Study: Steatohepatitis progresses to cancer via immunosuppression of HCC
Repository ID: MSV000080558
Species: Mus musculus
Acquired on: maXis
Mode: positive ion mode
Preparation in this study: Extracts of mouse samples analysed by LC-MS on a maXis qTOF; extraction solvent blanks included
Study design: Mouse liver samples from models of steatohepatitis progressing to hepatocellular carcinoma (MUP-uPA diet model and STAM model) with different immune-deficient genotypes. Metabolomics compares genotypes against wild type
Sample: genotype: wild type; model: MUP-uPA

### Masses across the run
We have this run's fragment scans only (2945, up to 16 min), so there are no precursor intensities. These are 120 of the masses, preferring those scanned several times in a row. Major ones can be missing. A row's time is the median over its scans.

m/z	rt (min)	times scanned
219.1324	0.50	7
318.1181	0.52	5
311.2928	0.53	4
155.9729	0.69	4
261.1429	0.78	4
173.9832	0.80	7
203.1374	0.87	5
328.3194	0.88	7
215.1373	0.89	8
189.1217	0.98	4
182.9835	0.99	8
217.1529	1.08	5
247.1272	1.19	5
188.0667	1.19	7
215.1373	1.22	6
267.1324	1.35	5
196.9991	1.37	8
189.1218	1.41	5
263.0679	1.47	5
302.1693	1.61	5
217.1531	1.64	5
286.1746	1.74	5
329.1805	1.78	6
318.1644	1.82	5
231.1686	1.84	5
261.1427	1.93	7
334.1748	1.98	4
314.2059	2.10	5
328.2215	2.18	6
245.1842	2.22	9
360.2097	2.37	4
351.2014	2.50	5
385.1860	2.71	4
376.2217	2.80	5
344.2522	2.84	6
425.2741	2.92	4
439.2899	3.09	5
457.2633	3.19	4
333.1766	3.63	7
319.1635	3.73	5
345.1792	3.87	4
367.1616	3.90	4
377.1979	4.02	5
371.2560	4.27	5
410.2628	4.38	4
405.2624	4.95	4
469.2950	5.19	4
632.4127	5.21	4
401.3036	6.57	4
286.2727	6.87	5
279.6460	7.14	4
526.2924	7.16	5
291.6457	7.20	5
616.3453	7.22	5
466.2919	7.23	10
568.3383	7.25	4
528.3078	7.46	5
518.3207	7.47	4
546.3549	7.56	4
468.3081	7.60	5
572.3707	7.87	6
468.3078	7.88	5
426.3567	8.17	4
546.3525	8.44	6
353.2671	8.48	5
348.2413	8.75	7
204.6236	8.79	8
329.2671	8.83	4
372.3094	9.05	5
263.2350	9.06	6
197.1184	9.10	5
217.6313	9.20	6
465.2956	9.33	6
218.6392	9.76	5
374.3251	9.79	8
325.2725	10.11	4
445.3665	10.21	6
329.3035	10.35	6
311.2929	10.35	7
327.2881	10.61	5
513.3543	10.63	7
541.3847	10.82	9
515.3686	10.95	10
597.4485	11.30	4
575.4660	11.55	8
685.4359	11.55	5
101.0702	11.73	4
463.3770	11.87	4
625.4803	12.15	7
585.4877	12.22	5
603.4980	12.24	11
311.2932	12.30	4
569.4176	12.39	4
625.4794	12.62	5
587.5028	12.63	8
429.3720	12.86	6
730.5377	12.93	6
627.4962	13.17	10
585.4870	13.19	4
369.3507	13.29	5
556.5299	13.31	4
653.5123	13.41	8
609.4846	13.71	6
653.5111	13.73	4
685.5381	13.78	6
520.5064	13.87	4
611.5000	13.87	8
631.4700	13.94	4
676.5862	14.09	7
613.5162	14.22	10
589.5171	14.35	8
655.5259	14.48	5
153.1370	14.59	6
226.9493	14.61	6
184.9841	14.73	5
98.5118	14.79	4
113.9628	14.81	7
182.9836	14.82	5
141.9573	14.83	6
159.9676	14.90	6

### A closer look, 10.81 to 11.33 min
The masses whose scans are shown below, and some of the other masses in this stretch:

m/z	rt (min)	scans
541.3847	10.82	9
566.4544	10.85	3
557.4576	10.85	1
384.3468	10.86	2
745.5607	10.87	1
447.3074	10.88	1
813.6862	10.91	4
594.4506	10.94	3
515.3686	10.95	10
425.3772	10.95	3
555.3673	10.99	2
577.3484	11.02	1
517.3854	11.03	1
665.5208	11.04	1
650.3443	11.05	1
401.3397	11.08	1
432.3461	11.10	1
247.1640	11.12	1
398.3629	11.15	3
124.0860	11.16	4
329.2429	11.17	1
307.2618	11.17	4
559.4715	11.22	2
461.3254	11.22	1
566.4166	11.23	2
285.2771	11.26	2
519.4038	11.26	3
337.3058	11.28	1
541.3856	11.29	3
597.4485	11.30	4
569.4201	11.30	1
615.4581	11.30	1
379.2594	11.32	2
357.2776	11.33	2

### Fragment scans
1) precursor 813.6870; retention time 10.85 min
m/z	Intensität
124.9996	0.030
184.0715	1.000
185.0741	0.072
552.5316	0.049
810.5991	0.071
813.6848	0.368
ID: Tentatively the lipid SM 42:2;O2 (C47H93N2O6P, [M+H]+). A better scan would help confirm this. Estimated probability 0.62.
Fragment ions: 813.6848 C47H94N2O6P+ precursor; 552.5316 C35H70NO3+; 184.0715 C5H15NO4P+

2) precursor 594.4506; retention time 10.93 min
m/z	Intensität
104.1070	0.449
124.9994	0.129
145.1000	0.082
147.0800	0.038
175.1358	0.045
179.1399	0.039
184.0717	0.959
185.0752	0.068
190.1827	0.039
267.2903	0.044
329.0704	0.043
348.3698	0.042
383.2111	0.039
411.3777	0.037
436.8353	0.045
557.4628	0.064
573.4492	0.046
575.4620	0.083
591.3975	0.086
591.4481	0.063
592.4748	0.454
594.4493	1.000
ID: Tentative composition C31H65NO7P+. Estimated probability 0.80. Class: Glycerophospholipids.
Fragment ions: 594.4493 C31H65NO7P+ precursor; 184.0717 C5H15NO4P+; 145.1000 C11H13+; 124.9994 C2H6O4P+; 104.1070 C5H14NO+

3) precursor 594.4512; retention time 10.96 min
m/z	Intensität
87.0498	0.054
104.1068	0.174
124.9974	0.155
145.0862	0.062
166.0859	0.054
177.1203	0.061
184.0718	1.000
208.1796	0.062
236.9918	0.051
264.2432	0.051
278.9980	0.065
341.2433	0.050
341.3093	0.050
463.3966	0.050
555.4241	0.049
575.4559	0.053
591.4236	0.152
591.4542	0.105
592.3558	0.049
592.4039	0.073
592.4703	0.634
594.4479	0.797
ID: Tentative composition C31H65NO7P+. Estimated probability 0.56. Class: Glycerophospholipids.
Fragment ions: 594.4479 C31H65NO7P+ precursor; 341.2433 C16H38O5P+; 184.0718 C5H15NO4P+; 166.0859 C9H12NO2+; 145.0862 C7H13O3+; 124.9974 C2H6O4P+; 104.1068 C5H14NO+

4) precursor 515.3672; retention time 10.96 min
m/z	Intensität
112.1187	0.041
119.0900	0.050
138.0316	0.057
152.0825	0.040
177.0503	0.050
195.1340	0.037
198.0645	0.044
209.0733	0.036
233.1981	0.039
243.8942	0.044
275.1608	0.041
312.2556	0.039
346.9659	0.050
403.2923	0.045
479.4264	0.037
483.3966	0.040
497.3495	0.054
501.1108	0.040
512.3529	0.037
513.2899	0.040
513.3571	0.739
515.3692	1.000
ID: Tentative composition C30H52NaO5+. A better scan would help confirm this.

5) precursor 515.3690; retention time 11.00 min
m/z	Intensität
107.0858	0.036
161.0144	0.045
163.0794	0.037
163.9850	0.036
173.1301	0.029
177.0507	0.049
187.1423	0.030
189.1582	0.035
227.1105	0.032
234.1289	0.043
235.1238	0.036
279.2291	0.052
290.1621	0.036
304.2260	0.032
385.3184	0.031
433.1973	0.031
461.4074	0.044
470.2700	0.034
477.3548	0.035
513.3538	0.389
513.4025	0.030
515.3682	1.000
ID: Tentative composition C30H52NaO5+. A better scan would help confirm this.

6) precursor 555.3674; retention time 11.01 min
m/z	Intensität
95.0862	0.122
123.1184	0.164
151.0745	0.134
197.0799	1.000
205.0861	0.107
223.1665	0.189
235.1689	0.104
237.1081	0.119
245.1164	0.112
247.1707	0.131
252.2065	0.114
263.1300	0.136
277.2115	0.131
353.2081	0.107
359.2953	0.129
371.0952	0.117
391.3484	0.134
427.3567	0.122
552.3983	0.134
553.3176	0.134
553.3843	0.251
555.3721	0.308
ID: Tentative composition C34H51O6+. A better scan would help confirm this. Estimated probability 0.86.
Fragment ions: 427.3567 C29H47O2+; 359.2953 C24H39O2+; 353.2081 C23H29O3+; 277.2115 C18H29O2+; 247.1707 C16H23O2+; 245.1164 C15H17O3+; 237.1081 C13H17O4+; 235.1689 C15H23O2+; 223.1665 C14H23O2+; 205.0861 C12H13O3+; 197.0799 C10H13O4+; 151.0745 C9H11O2+; 95.0862 C7H11+

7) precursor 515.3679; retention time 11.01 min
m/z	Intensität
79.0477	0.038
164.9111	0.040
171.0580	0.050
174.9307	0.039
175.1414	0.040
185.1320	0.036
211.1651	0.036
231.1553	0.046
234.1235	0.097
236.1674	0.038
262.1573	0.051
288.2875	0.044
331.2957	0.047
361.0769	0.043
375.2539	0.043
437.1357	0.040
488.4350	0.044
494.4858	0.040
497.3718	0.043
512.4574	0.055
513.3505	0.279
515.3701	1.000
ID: Tentative composition C30H52NaO5+. A better scan would help confirm this.

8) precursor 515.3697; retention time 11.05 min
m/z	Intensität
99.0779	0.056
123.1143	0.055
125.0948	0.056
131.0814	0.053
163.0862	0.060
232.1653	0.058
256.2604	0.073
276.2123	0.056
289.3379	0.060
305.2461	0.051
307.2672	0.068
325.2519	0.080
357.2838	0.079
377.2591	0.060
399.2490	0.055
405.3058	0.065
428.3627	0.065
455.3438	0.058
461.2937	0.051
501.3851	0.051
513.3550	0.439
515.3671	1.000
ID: Tentative composition C30H52NaO5+. A better scan would help confirm this.

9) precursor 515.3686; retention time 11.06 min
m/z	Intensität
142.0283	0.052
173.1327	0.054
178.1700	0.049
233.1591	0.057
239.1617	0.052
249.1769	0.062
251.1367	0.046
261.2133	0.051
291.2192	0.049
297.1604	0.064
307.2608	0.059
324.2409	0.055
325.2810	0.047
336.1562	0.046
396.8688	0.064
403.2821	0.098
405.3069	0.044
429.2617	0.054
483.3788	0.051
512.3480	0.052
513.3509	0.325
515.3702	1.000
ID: Tentative composition C30H52NaO5+. A better scan would help confirm this.

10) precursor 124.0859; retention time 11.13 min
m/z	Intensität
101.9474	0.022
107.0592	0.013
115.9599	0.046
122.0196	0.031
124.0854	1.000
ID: The ion is C6H10N3+. A better scan would help confirm this.

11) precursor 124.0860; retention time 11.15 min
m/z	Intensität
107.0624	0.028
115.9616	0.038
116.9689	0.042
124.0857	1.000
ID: The ion is C6H10N3+. A better scan would help confirm this.

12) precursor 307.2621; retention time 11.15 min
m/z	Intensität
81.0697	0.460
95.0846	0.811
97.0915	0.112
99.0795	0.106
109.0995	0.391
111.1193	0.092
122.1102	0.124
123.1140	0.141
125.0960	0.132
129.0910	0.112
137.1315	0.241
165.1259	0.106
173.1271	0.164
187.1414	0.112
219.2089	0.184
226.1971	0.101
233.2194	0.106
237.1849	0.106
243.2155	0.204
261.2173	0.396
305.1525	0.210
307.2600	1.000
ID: Tentatively the lipid FA 18:3 ethyl ester (C20H34O2, [M+H]+). Estimated probability 0.56.
Fragment ions: 307.2600 C20H35O2+ precursor; 261.2173 C18H29O+ (loss of C2H6O); 237.1849 C15H25O2+ (loss of C5H10); 219.2089 C16H27+ (loss of C4H8O2); 165.1259 C11H17O+; 137.1315 C10H17+; 129.0910 C7H13O2+; 125.0960 C8H13O+; 109.0995 C8H13+; 99.0795 C6H11O+; 95.0846 C7H11+; 81.0697 C6H9+

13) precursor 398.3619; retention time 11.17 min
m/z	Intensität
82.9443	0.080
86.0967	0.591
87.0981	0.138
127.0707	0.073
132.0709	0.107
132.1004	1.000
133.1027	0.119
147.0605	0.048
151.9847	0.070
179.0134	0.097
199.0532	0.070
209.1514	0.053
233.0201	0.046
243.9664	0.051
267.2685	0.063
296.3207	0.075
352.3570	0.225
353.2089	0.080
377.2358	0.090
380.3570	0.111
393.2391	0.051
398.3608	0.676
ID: [M+H]+ of C24H47NO3; a weak lead is 4-methyl-2-(octadecanoylamino)pentanoic acid, CCCCCCCCCCCCCCCCCC(=O)NC(CC(C)C)C(=O)O or something close to it. A better scan would help confirm this. Estimated probability 0.54.
Possible structures for C24H47NO3 [M+H]+ (probability): 4-methyl-2-(octadecanoylamino)pentanoic acid, CCCCCCCCCCCCCCCCCC(=O)NC(CC(C)C)C(=O)O, p=40%; 2-(octadecanoylamino)hexanoic acid, CCCCCCCCCCCCCCCCCC(=O)NC(CCCC)C(=O)O, p=18%; not listed, p=42%
Fragment ions: 398.3608 C24H48NO3+ precursor; 352.3570 C23H46NO+ (loss of CH2O2); 267.2685 C18H35O+; 209.1514 C13H21O2+; 132.1004 C6H14NO2+; 86.0967 C5H12N+

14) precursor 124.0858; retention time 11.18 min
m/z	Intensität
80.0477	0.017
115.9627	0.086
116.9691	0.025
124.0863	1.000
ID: The ion is C6H10N3+. A better scan would help confirm this.

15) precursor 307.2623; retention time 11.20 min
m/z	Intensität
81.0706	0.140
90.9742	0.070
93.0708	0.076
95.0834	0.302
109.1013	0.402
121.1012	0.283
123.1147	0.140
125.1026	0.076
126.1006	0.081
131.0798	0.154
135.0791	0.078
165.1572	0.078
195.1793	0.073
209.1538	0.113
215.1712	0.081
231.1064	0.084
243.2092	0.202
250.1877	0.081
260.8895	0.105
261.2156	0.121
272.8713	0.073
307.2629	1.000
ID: The ion is C20H35O2+.

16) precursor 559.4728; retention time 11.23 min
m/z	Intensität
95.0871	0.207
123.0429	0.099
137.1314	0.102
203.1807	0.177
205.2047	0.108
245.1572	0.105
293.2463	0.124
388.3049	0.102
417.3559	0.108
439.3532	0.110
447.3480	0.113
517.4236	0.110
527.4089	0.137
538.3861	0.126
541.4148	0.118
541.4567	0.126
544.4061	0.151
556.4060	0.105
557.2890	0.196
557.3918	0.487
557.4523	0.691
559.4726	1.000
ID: Tentative composition C36H63O4+. A better scan would help confirm this.

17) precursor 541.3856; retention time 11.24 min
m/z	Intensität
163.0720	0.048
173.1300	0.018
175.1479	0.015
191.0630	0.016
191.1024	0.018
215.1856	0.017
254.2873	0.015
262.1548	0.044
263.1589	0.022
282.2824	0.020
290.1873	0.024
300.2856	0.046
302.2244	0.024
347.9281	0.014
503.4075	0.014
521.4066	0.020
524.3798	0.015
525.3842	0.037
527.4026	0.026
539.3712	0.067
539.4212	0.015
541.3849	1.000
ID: Tentative composition C32H54NaO5+. This ion alone may not settle the call.

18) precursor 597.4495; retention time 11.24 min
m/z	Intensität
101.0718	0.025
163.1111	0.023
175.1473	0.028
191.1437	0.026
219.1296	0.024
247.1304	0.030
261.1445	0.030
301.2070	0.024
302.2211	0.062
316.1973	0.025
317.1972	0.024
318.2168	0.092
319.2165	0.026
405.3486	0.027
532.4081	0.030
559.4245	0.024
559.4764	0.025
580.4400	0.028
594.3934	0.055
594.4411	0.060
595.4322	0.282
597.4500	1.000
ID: Tentative composition C36H62NaO5+. This ion alone may not settle the call.

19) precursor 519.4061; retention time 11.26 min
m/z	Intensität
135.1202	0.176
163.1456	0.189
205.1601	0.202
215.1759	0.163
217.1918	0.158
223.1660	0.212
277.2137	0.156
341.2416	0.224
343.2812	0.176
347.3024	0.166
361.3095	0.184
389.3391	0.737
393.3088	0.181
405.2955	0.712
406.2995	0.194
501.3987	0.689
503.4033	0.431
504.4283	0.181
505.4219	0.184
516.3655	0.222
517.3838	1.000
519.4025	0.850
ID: Tentative composition C32H55O5+. A better scan would help confirm this.

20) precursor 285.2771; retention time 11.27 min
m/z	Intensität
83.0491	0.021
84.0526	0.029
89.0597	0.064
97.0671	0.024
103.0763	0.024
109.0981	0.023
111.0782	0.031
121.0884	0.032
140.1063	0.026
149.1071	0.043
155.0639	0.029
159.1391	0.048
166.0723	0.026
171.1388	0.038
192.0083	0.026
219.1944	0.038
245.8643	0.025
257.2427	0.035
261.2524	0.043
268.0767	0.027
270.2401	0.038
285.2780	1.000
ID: Tentative composition C18H37O2+.

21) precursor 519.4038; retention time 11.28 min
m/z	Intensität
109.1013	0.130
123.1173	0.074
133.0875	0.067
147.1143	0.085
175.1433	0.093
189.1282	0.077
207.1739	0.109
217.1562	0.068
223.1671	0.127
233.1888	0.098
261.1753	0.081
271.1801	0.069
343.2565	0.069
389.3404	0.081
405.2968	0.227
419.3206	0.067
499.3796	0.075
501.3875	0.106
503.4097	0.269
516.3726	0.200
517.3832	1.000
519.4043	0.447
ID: Tentative composition C32H55O5+.

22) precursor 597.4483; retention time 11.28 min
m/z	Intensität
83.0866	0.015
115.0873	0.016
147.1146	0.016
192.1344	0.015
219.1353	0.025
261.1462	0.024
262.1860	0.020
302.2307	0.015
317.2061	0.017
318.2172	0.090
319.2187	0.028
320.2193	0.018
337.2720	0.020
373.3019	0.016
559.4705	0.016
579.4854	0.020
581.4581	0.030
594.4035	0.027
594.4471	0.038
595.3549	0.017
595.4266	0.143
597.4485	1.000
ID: Tentative composition C36H62NaO5+. This ion alone may not settle the call.

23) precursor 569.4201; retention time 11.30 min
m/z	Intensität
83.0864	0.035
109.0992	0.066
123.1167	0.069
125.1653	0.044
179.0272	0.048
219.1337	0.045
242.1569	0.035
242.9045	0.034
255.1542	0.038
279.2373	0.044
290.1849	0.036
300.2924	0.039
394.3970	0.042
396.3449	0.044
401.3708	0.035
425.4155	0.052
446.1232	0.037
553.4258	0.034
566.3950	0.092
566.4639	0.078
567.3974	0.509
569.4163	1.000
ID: Low-mass fragments fit 123.1167 C9H15+, 83.0864 C6H11+. Formula: undetermined. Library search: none.

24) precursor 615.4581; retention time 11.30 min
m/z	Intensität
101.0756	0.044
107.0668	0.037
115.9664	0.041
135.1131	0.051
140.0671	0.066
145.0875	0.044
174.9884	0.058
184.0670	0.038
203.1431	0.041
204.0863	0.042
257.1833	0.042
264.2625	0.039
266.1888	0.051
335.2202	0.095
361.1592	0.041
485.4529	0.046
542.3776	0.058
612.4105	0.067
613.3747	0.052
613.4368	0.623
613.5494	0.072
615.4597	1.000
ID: Tentative composition C36H64NaO6+. A better scan would help confirm this.

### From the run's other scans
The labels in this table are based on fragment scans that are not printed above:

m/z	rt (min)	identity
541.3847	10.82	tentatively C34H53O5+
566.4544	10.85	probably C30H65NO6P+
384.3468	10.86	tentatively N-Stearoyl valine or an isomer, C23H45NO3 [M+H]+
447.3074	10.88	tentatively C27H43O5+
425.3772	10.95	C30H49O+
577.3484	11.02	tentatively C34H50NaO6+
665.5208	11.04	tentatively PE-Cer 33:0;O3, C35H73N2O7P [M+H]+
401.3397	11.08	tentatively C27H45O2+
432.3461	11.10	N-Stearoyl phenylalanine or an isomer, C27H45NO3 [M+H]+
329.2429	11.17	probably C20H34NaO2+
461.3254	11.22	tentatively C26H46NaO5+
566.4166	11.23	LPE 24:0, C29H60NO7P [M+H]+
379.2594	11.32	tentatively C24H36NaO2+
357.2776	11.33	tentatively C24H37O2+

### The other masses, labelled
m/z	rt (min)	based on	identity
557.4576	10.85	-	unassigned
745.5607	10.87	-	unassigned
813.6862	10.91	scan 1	tentatively SM 42:2;O2, C47H93N2O6P [M+H]+
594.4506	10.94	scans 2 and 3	tentatively C31H65NO7P+
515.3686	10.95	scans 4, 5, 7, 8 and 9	tentatively C30H52NaO5+
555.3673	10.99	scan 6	tentatively C34H51O6+
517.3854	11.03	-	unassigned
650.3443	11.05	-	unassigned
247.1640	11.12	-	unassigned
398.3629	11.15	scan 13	tentatively 4-methyl-2-(octadecanoylamino)pentanoic acid or an isomer, C24H47NO3 [M+H]+
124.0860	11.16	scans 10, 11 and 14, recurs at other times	probably C6H10N3+ (perhaps background, or a peak's tail)
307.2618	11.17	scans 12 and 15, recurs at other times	tentatively FA 18:3 ethyl ester, C20H34O2 [M+H]+ (perhaps background, or a peak's tail)
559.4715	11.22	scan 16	tentatively C36H63O4+
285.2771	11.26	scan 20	tentatively C18H37O2+
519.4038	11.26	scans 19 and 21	tentatively C32H55O5+
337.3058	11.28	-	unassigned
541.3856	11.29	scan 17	tentatively C32H54NaO5+
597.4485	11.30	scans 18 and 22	tentatively C36H62NaO5+
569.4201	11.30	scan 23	unassigned
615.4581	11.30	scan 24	tentatively C36H64NaO6+